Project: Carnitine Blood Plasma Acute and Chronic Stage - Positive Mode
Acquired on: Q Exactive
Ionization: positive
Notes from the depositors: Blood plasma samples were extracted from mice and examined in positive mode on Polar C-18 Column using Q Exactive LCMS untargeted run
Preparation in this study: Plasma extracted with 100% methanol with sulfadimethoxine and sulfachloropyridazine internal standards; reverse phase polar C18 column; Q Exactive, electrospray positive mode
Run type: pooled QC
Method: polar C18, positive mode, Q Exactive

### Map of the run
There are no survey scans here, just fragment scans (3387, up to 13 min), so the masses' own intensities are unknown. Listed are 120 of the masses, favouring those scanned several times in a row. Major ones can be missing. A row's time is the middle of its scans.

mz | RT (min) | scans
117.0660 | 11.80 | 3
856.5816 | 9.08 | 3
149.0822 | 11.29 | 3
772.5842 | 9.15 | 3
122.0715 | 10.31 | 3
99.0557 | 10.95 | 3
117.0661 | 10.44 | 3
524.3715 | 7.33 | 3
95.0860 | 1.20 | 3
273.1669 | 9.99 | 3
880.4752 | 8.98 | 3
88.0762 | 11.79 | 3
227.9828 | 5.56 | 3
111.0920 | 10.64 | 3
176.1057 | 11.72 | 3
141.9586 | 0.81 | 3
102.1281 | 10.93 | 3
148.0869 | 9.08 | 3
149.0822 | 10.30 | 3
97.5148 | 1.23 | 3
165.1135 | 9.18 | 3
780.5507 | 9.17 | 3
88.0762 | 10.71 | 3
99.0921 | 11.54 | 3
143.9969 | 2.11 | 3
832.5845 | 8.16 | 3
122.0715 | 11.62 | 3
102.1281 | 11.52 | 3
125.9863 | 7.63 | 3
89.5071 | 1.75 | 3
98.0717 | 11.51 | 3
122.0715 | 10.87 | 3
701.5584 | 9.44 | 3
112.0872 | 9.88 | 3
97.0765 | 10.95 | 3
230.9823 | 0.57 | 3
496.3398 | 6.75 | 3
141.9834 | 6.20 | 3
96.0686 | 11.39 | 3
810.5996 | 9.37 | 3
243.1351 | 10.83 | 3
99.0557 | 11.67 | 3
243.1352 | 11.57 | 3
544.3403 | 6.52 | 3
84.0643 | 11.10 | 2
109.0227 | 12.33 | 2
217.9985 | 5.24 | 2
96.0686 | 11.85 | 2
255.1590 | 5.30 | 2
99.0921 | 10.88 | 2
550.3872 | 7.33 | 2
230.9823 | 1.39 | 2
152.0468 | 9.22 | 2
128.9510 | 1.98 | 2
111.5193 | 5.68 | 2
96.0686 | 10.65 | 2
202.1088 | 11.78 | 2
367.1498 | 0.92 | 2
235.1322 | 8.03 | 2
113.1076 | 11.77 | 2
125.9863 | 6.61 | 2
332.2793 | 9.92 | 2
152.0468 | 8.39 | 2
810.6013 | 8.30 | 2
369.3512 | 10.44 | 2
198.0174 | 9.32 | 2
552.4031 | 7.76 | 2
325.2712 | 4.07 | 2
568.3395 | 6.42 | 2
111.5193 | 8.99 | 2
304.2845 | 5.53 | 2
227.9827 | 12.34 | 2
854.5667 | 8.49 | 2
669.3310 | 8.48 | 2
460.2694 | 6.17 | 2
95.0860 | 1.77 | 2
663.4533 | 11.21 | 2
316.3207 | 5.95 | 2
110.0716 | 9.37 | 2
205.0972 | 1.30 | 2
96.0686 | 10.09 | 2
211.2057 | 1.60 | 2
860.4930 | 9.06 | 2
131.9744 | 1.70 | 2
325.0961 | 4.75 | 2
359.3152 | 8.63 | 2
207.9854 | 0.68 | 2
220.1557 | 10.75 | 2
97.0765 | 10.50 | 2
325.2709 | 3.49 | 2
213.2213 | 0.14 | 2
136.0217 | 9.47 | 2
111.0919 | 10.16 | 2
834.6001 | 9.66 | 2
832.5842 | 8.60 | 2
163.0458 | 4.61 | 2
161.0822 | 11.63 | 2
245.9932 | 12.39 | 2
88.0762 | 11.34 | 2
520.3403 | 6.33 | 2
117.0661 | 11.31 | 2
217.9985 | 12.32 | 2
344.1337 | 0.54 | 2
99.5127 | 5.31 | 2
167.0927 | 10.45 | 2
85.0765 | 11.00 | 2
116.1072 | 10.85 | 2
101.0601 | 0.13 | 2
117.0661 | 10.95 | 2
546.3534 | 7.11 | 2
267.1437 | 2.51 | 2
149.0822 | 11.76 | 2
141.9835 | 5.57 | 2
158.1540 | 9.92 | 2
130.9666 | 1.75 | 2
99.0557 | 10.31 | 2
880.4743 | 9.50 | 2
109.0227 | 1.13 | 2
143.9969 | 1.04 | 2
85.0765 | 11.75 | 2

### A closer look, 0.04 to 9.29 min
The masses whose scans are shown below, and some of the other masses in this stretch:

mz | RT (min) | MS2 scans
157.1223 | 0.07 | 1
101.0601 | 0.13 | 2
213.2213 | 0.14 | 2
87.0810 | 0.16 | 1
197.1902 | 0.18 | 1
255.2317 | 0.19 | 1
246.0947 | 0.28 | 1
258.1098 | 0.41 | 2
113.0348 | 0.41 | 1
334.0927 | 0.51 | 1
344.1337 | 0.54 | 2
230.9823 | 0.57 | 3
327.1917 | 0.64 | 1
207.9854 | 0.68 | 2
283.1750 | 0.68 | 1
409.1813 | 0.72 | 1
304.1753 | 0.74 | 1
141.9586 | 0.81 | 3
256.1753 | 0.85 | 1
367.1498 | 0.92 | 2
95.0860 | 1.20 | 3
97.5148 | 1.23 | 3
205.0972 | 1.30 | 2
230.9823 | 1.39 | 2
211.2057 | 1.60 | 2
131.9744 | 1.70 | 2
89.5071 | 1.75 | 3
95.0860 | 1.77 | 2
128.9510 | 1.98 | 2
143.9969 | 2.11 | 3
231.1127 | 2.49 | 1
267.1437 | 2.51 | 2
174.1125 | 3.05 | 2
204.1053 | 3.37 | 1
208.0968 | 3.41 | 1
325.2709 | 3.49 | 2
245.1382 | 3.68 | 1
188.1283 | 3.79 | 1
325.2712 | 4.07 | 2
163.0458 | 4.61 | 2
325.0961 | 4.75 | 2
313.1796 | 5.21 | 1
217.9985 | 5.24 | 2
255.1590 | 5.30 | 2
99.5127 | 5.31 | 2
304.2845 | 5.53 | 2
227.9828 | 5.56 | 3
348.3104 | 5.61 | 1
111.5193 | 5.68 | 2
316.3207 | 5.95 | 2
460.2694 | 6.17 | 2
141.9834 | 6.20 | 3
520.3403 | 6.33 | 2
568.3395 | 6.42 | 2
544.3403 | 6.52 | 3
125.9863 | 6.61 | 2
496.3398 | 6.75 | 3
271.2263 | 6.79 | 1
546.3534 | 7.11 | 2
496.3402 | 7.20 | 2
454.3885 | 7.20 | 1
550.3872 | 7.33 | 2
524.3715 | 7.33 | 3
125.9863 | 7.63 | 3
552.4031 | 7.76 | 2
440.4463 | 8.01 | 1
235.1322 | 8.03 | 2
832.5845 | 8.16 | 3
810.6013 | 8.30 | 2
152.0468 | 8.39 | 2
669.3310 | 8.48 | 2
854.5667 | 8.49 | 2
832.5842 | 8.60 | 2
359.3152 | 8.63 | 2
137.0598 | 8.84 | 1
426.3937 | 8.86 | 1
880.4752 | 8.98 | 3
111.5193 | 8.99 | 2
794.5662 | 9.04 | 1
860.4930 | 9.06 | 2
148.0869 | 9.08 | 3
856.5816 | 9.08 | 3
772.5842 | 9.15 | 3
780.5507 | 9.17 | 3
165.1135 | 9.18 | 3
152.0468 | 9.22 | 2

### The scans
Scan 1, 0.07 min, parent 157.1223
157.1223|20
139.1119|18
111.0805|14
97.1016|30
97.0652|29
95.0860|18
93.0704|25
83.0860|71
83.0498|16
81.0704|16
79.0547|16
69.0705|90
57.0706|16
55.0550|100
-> Likely formula C9H16O2 ([M+H]+, ion C9H17O2+). Likely class: Lactones.
Peak formulas, by exact mass:
157.1223 C9H17O2+ precursor
139.1119 C9H15O+ loss of H2O
111.0805 C7H11O+ loss of C2H6O
97.1016 C7H13+ loss of C2H4O2
97.0652 C6H9O+ loss of C3H8O
95.0860 C7H11+ loss of C2H6O2
93.0704 C7H9+
83.0860 C6H11+ loss of C3H6O2
83.0498 C5H7O+ loss of C4H10O
81.0704 C6H9+ loss of C3H8O2
79.0547 C6H7+
69.0705 C5H9+ loss of C4H8O2
57.0706 C4H9+ loss of C5H8O2
55.0550 C4H7+ loss of C5H10O2
Candidates for C9H16O2 [M+H]+, with the chance of each:
Hept-trans-2-en-1-yl acetate, CCCCC=CCOC(C)=O: 0.07
hex-2-en-1-yl propanoate, CCCC=CCOC(=O)CC: 0.06
Delta-nonalactone, CCCCC1CCCC(=O)O1: 0.04
Allyl hexanoate, C=CCOC(=O)CCCCC: 0.03
something else: 0.80

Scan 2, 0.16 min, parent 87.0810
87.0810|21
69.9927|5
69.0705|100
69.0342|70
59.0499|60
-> Likely formula C5H10O ([M+H]+, ion C5H11O+).
Peak formulas, by exact mass:
87.0810 C5H11O+ precursor
69.0705 C5H9+ loss of H2O
59.0499 C3H7O+ loss of C2H4
Candidates for C5H10O [M+H]+, with the chance of each:
2-methyl-3-buten-2-ol, C=CC(C)(C)O: 0.36
Cyclopentanol, OC1CCCC1: 0.08
2-Pentanone, CCCC(C)=O: 0.03
Isovaleraldehyde, CC(C)CC=O: 0.03
2-methylbutanal, CCC(C)C=O: 0.03
something else: 0.47

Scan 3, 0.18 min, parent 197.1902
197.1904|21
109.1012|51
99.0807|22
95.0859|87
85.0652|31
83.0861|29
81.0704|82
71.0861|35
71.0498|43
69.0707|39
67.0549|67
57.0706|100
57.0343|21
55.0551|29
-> The ion is C13H25O+.
Peak formulas, by exact mass:
197.1904 C13H25O+ precursor
109.1012 C8H13+ loss of C5H12O
99.0807 C6H11O+ loss of C7H14
95.0859 C7H11+ loss of C6H14O
85.0652 C5H9O+ loss of C8H16
83.0861 C6H11+ loss of C7H14O
81.0704 C6H9+ loss of C7H16O
71.0861 C5H11+ loss of C8H14O
71.0498 C4H7O+ loss of C9H18
69.0707 C5H9+ loss of C8H16O
67.0549 C5H7+ loss of C8H18O
57.0706 C4H9+ loss of C9H16O
57.0343 C3H5O+ loss of C10H20
55.0551 C4H7+ loss of C9H18O

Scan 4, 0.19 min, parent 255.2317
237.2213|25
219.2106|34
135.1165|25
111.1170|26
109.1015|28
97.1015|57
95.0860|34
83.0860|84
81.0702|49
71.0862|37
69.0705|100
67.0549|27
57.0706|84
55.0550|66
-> The ion is C16H31O2+. Likely class: Fatty Acyls.
Peak formulas, by exact mass:
237.2213 C16H29O+ loss of H2O
219.2106 C16H27+ loss of 2 H2O
135.1165 C10H15+
111.1170 C8H15+ loss of C8H16O2
109.1015 C8H13+ loss of C8H18O2
97.1015 C7H13+ loss of C9H18O2
95.0860 C7H11+ loss of C9H20O2
83.0860 C6H11+ loss of C10H20O2
81.0702 C6H9+ loss of C10H22O2
71.0862 C5H11+ loss of C11H20O2
69.0705 C5H9+ loss of C11H22O2
67.0549 C5H7+ loss of C11H24O2
57.0706 C4H9+ loss of C12H22O2
55.0550 C4H7+

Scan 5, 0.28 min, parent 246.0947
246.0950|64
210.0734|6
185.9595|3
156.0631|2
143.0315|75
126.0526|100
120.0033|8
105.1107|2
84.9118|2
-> Likely formula C8H17NO6 ([M+Na]+, ion C8H17NNaO6+). Likely class: Organooxygen compounds.
Peak formulas, by exact mass:
246.0950 C8H17NNaO6+ precursor
143.0315 C4H8NaO4+ loss of C4H9NO2
126.0526 C4H9NNaO2+ loss of C4H8O4
Candidates for C8H17NO6 [M+Na]+, with the chance of each:
O=CC(NCCO)C(O)C(O)C(O)CO (in silico): 0.20
2-(2-aminoethoxy)-3,4,5,6-tetrahydroxyhexanal, NCCOC(C=O)C(O)C(O)C(O)CO: 0.06
something else: 0.74

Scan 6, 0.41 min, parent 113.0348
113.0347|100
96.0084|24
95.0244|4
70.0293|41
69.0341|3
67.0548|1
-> The ion is C4H5N2O2+. Likely class: Diazines.
Peak formulas, by exact mass:
113.0347 C4H5N2O2+ precursor
96.0084 C4H2NO2+ loss of NH3
95.0244 C4H3N2O+ loss of H2O
70.0293 C3H4NO+ loss of HNCO

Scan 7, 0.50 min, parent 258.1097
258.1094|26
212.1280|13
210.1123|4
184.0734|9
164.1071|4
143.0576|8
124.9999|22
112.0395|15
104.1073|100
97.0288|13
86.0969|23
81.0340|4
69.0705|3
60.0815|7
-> The ion is C8H21NO6P+. Likely class: Glycerophospholipids.
Peak formulas, by exact mass:
258.1094 C8H21NO6P+ precursor
184.0734 C5H15NO4P+ loss of C3H6O2
124.9999 C2H6O4P+ loss of C6H15NO2
112.0395 C5H6NO2+
104.1073 C5H14NO+ loss of C3H7O5P
97.0288 C5H5O2+
86.0969 C5H12N+ loss of C3H9O6P
81.0340 C5H5O+
60.0815 C3H10N+ loss of C5H11O6P

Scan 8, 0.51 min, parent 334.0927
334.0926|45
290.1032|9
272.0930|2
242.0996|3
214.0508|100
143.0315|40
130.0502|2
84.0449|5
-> Likely formula C11H21NO7S ([M+Na]+, ion C11H21NNaO7S+). Likely class: Carboxylic acids and derivatives.
Peak formulas, by exact mass:
334.0926 C11H21NNaO7S+ precursor
290.1032 C10H21NNaO5S+ loss of CO2
214.0508 C7H13NNaO3S+ loss of C4H8O4
143.0315 C4H8NaO4+ loss of C7H13NO3S
84.0449 C4H6NO+
Candidates for C11H21NO7S [M+Na]+, with the chance of each:
CSCCC(NC(C=O)C(O)C(O)C(O)CO)C(=O)O (in silico): 0.12
something else: 0.88

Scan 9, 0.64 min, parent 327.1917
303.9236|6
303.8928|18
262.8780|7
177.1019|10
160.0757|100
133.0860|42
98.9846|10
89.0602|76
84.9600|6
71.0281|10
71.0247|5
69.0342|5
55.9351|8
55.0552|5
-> Tentative formulas, best first: C16H27N2O5+ 0.55. Top candidate: [M+H]+ of C16H26N2O5. Assuming C16H27N2O5+: assigned product ions: 177.1019 C10H13N2O+, 160.0757 C10H10NO+, 133.0860 C6H13O3+, 89.0602 C4H9O2+, 71.0247 C2H3N2O+, 69.0342 C4H5O+, 55.0552 C4H7+.

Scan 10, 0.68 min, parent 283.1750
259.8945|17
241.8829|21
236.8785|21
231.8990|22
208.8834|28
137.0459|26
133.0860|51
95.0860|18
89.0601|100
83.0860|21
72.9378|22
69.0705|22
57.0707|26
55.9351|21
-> Tentative formulas, best first: C12H27O7+ 0.52. Top candidate: [M+H]+ of C12H26O7. Assuming C12H27O7+: fragment formulas: 133.0860 C6H13O3+, 95.0860 C7H11+, 89.0601 C4H9O2+, 83.0860 C6H11+, 69.0705 C5H9+, 57.0707 C4H9+.

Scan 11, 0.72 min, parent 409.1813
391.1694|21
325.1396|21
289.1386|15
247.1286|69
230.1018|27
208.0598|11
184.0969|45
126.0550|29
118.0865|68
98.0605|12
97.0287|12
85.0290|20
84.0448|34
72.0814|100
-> Likely formula C16H28N2O10 ([M+H]+, ion C16H29N2O10+). Likely class: Carboxylic acids and derivatives.
Peak formulas, by exact mass:
325.1396 C15H21N2O6+
247.1286 C10H19N2O5+ loss of C6H10O5
230.1018 C10H16NO5+ loss of C6H13NO5
184.0969 C9H14NO3+
126.0550 C6H8NO2+
118.0865 C5H12NO2+
98.0605 C5H8NO+
97.0287 C5H5O2+
85.0290 C4H5O2+
84.0448 C4H6NO+
72.0814 C4H10N+

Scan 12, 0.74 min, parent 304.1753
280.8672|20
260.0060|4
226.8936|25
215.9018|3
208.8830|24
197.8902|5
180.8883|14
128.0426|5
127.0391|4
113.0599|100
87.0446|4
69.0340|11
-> Likely C=C(C)C(=O)OCCOCCOCCOC(=O)C(=C)C (C14H22O6, [M+NH4]+).
Peak formulas, by exact mass:
113.0599 C6H9O2+ (piece *CCOC(=O)C(=C)C)
69.0340 C4H5O+ (piece *C(=O)C(=C)C)
Candidates for C14H22O6 [M+NH4]+, with the chance of each:
C=C(C)C(=O)OCCOCCOCCOC(=O)C(=C)C: 0.74
something else: 0.26

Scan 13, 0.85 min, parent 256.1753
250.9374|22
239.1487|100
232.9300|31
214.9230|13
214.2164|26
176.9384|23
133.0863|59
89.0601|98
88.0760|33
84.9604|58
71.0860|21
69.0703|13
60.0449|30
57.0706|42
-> The ion is C10H26NO6+.
Peak formulas, by exact mass:
239.1487 C10H23O6+ loss of NH3
133.0863 C6H13O3+
89.0601 C4H9O2+
71.0860 C5H11+
69.0703 C5H9+
57.0706 C4H9+

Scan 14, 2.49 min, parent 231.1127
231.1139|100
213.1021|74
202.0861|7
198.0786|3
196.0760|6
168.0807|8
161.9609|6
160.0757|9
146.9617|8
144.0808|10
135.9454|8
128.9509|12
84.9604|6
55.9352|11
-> The ion is C13H15N2O2+.
Peak formulas, by exact mass:
231.1139 C13H15N2O2+ precursor
213.1021 C13H13N2O+ loss of H2O
202.0861 C12H12NO2+ loss of CH3N
196.0760 C13H10NO+ loss of H2O + NH3
168.0807 C12H10N+ loss of CH5NO2
160.0757 C10H10NO+ loss of C3H5NO
144.0808 C10H10N+ loss of C3H5NO2
Candidates for C13H14N2O2 [M+H]+, with the chance of each:
N-[2-(1H-indol-3-yl)ethyl]-2-oxopropanamide, CC(=O)C(=O)NCCc1c[nH]c2ccccc12: 0.21
something else: 0.79

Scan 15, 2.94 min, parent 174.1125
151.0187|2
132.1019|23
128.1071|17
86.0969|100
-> Likely formula C8H15NO3 ([M+H]+, ion C8H16NO3+).
Peak formulas, by exact mass:
132.1019 C6H14NO2+ loss of C2H2O
128.1071 C7H14NO+ loss of CH2O2
86.0969 C5H12N+ loss of C3H4O3
Candidates for C8H15NO3 [M+H]+, with the chance of each:
N-acetyl-l-leucine, CC(=O)NC(CC(C)C)C(=O)O: 0.19
N-Acetyl-allo-isoleucine, CCC(C)C(NC(C)=O)C(=O)O: 0.12
N-acetyl-d-norleucine, CCCCC(NC(C)=O)C(=O)O: 0.10
something else: 0.59

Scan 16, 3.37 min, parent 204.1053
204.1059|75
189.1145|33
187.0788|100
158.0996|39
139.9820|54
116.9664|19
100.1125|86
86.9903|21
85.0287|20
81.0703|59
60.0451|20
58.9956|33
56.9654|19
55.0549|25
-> Likely formula C9H17NO2S ([M+H]+, ion C9H18NO2S+).
Peak formulas, by exact mass:
204.1059 C9H18NO2S+ precursor
187.0788 C9H15O2S+ loss of NH3
158.0996 C8H16NS+ loss of CH2O2
100.1125 C6H14N+ loss of C3H4O2S
86.9903 C3H3OS+ loss of C6H15NO
85.0287 C4H5O2+ loss of C5H13NS
81.0703 C6H9+ loss of C3H9NO2S
60.0451 C2H6NO+ loss of C7H12OS
58.9956 C2H3S+ loss of C7H15NO2
55.0549 C4H7+ loss of C5H11NO2S
Candidates for C9H17NO2S [M+H]+, with the chance of each:
2-pentyl-1,3-thiazolidine-4-carboxylic acid, CCCCCC1NC(C(=O)O)CS1: 0.24
2-pentan-2-yl-1,3-thiazolidine-4-carboxylic acid, CCCC(C)C1NC(C(=O)O)CS1: 0.11
CC(C)CCC1NC(C(=O)O)CS1 (in silico): 0.03
something else: 0.62

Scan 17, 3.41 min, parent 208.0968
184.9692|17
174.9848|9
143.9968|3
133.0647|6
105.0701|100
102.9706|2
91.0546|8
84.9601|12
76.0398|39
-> [M+H]+, C11H13NO3, O=C(O)CNC(=O)CCc1ccccc1, Phenylpropionylglycine [level 2] Isomers are not excluded. (Carboxylic acids and derivatives).
Peak formulas, by exact mass:
133.0647 C9H9O+ (piece *C(=O)CCc1ccccc1)
105.0701 C8H9+ (piece *CCc1ccccc1)
91.0546 C7H7+ benzyl/tropylium
76.0398 C2H6NO2+ loss of C9H8O

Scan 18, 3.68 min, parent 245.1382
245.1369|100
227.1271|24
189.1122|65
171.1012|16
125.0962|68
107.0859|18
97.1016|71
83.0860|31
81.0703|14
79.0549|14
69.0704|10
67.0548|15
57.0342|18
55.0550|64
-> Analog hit: Diethyl 2-methyl-3-oxosuccinate | CCOC(=O)C(=O)C(C)C(=O)OCC | [M+H]+ | delta +42.0470 | +C3H6. 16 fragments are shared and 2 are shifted. That gives C12H20O5 ([M+H]+). Treat the relationship as a lead only.
Peak formulas, by exact mass:
245.1369 C12H21O5+ precursor
189.1122 C9H17O4+ loss of C3H4O
171.1012 C9H15O3+ loss of C3H6O2
125.0962 C8H13O+ loss of C4H8O4
107.0859 C8H11+ loss of C4H10O5
97.1016 C7H13+ loss of C5H8O5
83.0860 C6H11+ loss of C6H10O5
81.0703 C6H9+ loss of C6H12O5
79.0549 C6H7+ loss of C6H14O5
69.0704 C5H9+ loss of C7H12O5
67.0548 C5H7+ loss of C7H14O5
57.0342 C3H5O+ loss of C9H16O4
55.0550 C4H7+ loss of C8H14O5

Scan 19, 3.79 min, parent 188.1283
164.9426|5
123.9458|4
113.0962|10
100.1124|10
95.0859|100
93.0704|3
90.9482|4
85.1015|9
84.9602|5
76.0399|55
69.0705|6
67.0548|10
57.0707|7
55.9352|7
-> Likely formula C9H17NO3 ([M+H]+, ion C9H18NO3+). Likely class: Carboxylic acids and derivatives.
Peak formulas, by exact mass:
113.0962 C7H13O+ loss of C2H5NO2
100.1124 C6H14N+ loss of C3H4O3
95.0859 C7H11+ loss of C2H7NO3
85.1015 C6H13+ loss of C3H5NO3
76.0399 C2H6NO2+ loss of C7H12O
69.0705 C5H9+ loss of C4H9NO3
67.0548 C5H7+ loss of C4H11NO3
57.0707 C4H9+ loss of C5H9NO3
Candidates for C9H17NO3 [M+H]+, with the chance of each:
N-Heptanoylglycine, CCCCCCC(=O)NCC(=O)O: 0.09
4-methylhexanoylglycine, CCC(C)CCC(=O)NCC(=O)O: 0.07
something else: 0.84

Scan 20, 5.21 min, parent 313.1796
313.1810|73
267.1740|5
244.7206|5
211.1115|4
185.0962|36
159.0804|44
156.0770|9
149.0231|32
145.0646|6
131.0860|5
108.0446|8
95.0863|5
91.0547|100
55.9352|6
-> The ion is C20H25O3+.
Peak formulas, by exact mass:
313.1810 C20H25O3+ precursor
267.1740 C19H23O+ loss of CH2O2
211.1115 C15H15O+ loss of C5H10O2
185.0962 C13H13O+ loss of C7H12O2
159.0804 C11H11O+ loss of C9H14O2
149.0231 C8H5O3+ loss of C12H20
145.0646 C10H9O+ loss of C10H16O2
131.0860 C10H11+ loss of C10H14O3
95.0863 C7H11+
91.0547 C7H7+

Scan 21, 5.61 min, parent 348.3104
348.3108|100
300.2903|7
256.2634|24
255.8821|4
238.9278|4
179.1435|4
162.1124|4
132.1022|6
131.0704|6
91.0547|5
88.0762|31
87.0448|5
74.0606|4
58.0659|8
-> The ion is C19H42NO4+.
Peak formulas, by exact mass:
348.3108 C19H42NO4+ precursor
300.2903 C18H38NO2+ loss of CH4O2
256.2634 C16H34NO+ loss of C3H8O3
179.1435 C12H19O+
162.1124 C7H16NO3+ loss of C12H26O
132.1022 C6H14NO2+
131.0704 C6H11O3+
91.0547 C7H7+
88.0762 C4H10NO+
87.0448 C4H7O2+
74.0606 C3H8NO+
58.0659 C3H8N+

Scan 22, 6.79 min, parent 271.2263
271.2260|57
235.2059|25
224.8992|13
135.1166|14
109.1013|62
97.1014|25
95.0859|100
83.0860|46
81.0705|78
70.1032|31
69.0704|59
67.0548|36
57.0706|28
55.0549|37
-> Level 3: related to the [M+H]+ ion of 8-hydroxy-8-(3-octyloxiran-2-yl)octanoic acid, CCCCCCCCC1OC1C(O)CCCCCCC(=O)O, with -C2H4O (-44.0262 Da). 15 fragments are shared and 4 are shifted. Ion C16H31O3+, neutral C16H30O3. The link is tentative.
Peak formulas, by exact mass:
271.2260 C16H31O3+ precursor
235.2059 C16H27O+ loss of 2 H2O
135.1166 C10H15+
109.1013 C8H13+ loss of C8H18O3
97.1014 C7H13+ loss of C9H18O3
95.0859 C7H11+ loss of C9H20O3
83.0860 C6H11+ loss of C10H20O3
81.0705 C6H9+ loss of C10H22O3
69.0704 C5H9+
67.0548 C5H7+
57.0706 C4H9+
55.0549 C4H7+

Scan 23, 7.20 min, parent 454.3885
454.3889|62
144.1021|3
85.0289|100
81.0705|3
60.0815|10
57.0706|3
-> The ion is C27H52NO4+. Likely class: Fatty Acyls.
Peak formulas, by exact mass:
454.3889 C27H52NO4+ precursor
85.0289 C4H5O2+
60.0815 C3H10N+

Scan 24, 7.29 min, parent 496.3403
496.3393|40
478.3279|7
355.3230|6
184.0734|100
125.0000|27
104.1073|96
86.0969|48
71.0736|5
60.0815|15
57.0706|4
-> The ion is C24H51NO7P+. Likely class: Glycerophospholipids.
Peak formulas, by exact mass:
496.3393 C24H51NO7P+ precursor
355.3230 C22H43O3+ loss of C2H8NO4P
184.0734 C5H15NO4P+
125.0000 C2H6O4P+
104.1073 C5H14NO+
86.0969 C5H12N+
60.0815 C3H10N+
57.0706 C4H9+

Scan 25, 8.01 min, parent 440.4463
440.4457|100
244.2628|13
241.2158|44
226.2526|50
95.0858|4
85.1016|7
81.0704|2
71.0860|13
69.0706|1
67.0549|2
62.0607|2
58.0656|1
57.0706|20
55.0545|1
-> Likely formula C28H57NO2 ([M+H]+, ion C28H58NO2+). Likely class: Fatty Acyls.
Peak formulas, by exact mass:
440.4457 C28H58NO2+ precursor
241.2158 C15H29O2+ loss of C13H29N
226.2526 C15H32N+
95.0858 C7H11+
85.1016 C6H13+
71.0860 C5H11+
62.0607 C2H8NO+
57.0706 C4H9+

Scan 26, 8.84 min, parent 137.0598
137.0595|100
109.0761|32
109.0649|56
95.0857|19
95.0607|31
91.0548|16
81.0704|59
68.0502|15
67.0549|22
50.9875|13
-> The ion is C8H9O2+.
Peak formulas, by exact mass:
137.0595 C8H9O2+ precursor
109.0649 C7H9O+ loss of CO
91.0548 C7H7+ loss of CH2O2
81.0704 C6H9+ loss of C2O2
67.0549 C5H7+ loss of C3H2O2

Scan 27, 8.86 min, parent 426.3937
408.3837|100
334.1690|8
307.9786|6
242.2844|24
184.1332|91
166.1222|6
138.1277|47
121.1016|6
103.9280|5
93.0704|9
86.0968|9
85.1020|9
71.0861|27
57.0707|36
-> Likely formula C26H51NO3 ([M+H]+, ion C26H52NO3+). Likely class: Fatty Acyls.
Peak formulas, by exact mass:
408.3837 C26H50NO2+ loss of H2O
242.2844 C16H36N+ loss of C10H16O3
184.1332 C10H18NO2+
166.1222 C10H16NO+
138.1277 C9H16N+
121.1016 C9H13+
93.0704 C7H9+
86.0968 C5H12N+
85.1020 C6H13+
71.0861 C5H11+
57.0707 C4H9+
Candidates for C26H51NO3 [M+H]+, with the chance of each:
CCCCCCCCCCCCCCCCNC(=O)CCCCCCCCC(=O)O (in silico): 0.20
something else: 0.80

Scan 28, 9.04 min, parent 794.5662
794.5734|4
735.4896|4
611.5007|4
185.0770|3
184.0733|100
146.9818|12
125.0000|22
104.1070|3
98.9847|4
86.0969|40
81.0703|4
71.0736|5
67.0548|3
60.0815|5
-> The ion is C43H82NNaO8P+. Likely class: Glycerophospholipids. This ion alone may not settle the call.
Peak formulas, by exact mass:
794.5734 C43H82NNaO8P+ precursor
146.9818 C2H5NaO4P+
86.0969 C5H12N+
81.0703 C6H9+
60.0815 C3H10N+

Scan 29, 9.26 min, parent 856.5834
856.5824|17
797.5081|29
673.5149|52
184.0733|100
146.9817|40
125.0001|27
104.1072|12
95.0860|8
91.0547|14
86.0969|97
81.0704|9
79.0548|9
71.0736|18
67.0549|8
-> The ion is C48H84NNaO8P+. Likely class: Glycerophospholipids.
Peak formulas, by exact mass:
856.5824 C48H84NNaO8P+ precursor
797.5081 C45H75NaO8P+ loss of C3H9N
146.9817 C2H5NaO4P+
104.1072 C5H14NO+
95.0860 C7H11+
91.0547 C7H7+
86.0969 C5H12N+
81.0704 C6H9+
79.0548 C6H7+
67.0549 C5H7+

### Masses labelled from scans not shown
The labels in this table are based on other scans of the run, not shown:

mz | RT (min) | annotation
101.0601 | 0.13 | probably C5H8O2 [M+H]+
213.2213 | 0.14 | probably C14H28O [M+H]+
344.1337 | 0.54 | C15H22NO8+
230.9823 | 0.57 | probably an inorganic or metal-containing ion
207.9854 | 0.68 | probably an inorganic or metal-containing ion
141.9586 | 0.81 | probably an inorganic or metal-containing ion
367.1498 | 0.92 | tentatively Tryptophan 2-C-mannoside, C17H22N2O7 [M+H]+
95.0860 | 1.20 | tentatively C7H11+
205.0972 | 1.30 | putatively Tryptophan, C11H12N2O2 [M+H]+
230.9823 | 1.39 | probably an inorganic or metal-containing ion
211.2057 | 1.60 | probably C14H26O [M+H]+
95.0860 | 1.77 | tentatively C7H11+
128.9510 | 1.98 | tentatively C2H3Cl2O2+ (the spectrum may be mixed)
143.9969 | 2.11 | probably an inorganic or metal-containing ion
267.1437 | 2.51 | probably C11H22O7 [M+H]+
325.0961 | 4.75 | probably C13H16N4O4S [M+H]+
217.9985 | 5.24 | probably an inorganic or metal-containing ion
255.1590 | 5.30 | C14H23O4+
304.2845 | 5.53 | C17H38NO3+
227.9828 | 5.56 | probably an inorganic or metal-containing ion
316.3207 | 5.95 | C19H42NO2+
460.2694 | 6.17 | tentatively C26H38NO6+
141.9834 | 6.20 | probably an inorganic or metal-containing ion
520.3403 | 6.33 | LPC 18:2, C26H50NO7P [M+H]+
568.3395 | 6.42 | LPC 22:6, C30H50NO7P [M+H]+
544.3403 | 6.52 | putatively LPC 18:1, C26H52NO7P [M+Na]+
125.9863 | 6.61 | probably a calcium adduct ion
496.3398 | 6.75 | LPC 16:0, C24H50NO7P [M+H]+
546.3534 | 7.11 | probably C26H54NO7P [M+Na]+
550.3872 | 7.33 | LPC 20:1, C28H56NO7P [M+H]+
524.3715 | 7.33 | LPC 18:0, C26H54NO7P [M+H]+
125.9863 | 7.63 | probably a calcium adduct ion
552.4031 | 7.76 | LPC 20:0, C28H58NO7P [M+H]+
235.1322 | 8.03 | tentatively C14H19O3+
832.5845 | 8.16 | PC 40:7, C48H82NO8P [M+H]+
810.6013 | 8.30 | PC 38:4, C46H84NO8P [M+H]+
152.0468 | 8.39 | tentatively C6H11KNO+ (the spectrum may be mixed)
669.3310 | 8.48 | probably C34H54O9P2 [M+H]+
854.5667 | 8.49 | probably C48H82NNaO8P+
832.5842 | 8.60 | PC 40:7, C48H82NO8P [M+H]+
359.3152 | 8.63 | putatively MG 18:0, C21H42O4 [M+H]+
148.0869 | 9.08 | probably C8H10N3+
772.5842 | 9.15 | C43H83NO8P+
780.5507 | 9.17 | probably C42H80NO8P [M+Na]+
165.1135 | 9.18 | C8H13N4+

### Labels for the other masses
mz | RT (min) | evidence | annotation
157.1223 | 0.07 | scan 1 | probably C9H16O2 [M+H]+
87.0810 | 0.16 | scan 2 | probably C5H10O [M+H]+
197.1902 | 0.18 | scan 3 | C13H25O+
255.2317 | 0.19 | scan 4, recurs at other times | C16H31O2+ (perhaps background, or a peak's tail)
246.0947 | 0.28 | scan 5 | probably C8H17NO6 [M+Na]+
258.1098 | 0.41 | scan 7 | C8H21NO6P+
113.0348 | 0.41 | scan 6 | C4H5N2O2+
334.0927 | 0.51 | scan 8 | probably C11H21NO7S [M+Na]+
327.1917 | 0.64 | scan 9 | not assigned
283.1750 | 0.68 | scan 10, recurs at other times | not assigned (perhaps background, or a peak's tail)
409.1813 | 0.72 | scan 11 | probably C16H28N2O10 [M+H]+
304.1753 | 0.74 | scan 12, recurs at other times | likely C=C(C)C(=O)OCCOCCOCCOC(=O)C(=C)C, C14H22O6 [M+NH4]+, usually a lab contaminant (perhaps background, or a peak's tail)
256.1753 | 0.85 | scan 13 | C10H26NO6+
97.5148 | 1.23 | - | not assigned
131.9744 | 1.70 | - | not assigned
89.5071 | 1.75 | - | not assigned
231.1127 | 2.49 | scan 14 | C13H15N2O2+
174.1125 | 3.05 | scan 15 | probably C8H15NO3 [M+H]+
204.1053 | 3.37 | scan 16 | probably C9H17NO2S [M+H]+
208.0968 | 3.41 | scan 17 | putatively Phenylpropionylglycine, C11H13NO3 [M+H]+
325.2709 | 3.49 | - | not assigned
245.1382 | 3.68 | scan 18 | probably C12H20O5 [M+H]+
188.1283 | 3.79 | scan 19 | probably C9H17NO3 [M+H]+
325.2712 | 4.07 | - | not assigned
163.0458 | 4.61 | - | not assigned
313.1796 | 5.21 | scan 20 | C20H25O3+
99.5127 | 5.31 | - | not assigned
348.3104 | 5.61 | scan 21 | C19H42NO4+
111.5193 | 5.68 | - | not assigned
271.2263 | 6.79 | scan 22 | probably C16H30O3 [M+H]+
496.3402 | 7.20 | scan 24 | C24H51NO7P+
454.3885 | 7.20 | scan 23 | C27H52NO4+
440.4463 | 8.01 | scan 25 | probably C28H57NO2 [M+H]+
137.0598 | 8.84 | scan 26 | C8H9O2+
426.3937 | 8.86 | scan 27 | probably C26H51NO3 [M+H]+
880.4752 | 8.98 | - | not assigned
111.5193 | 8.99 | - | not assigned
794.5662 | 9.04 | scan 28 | probably C43H82NNaO8P+
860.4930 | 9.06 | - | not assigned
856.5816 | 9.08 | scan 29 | C48H84NNaO8P+
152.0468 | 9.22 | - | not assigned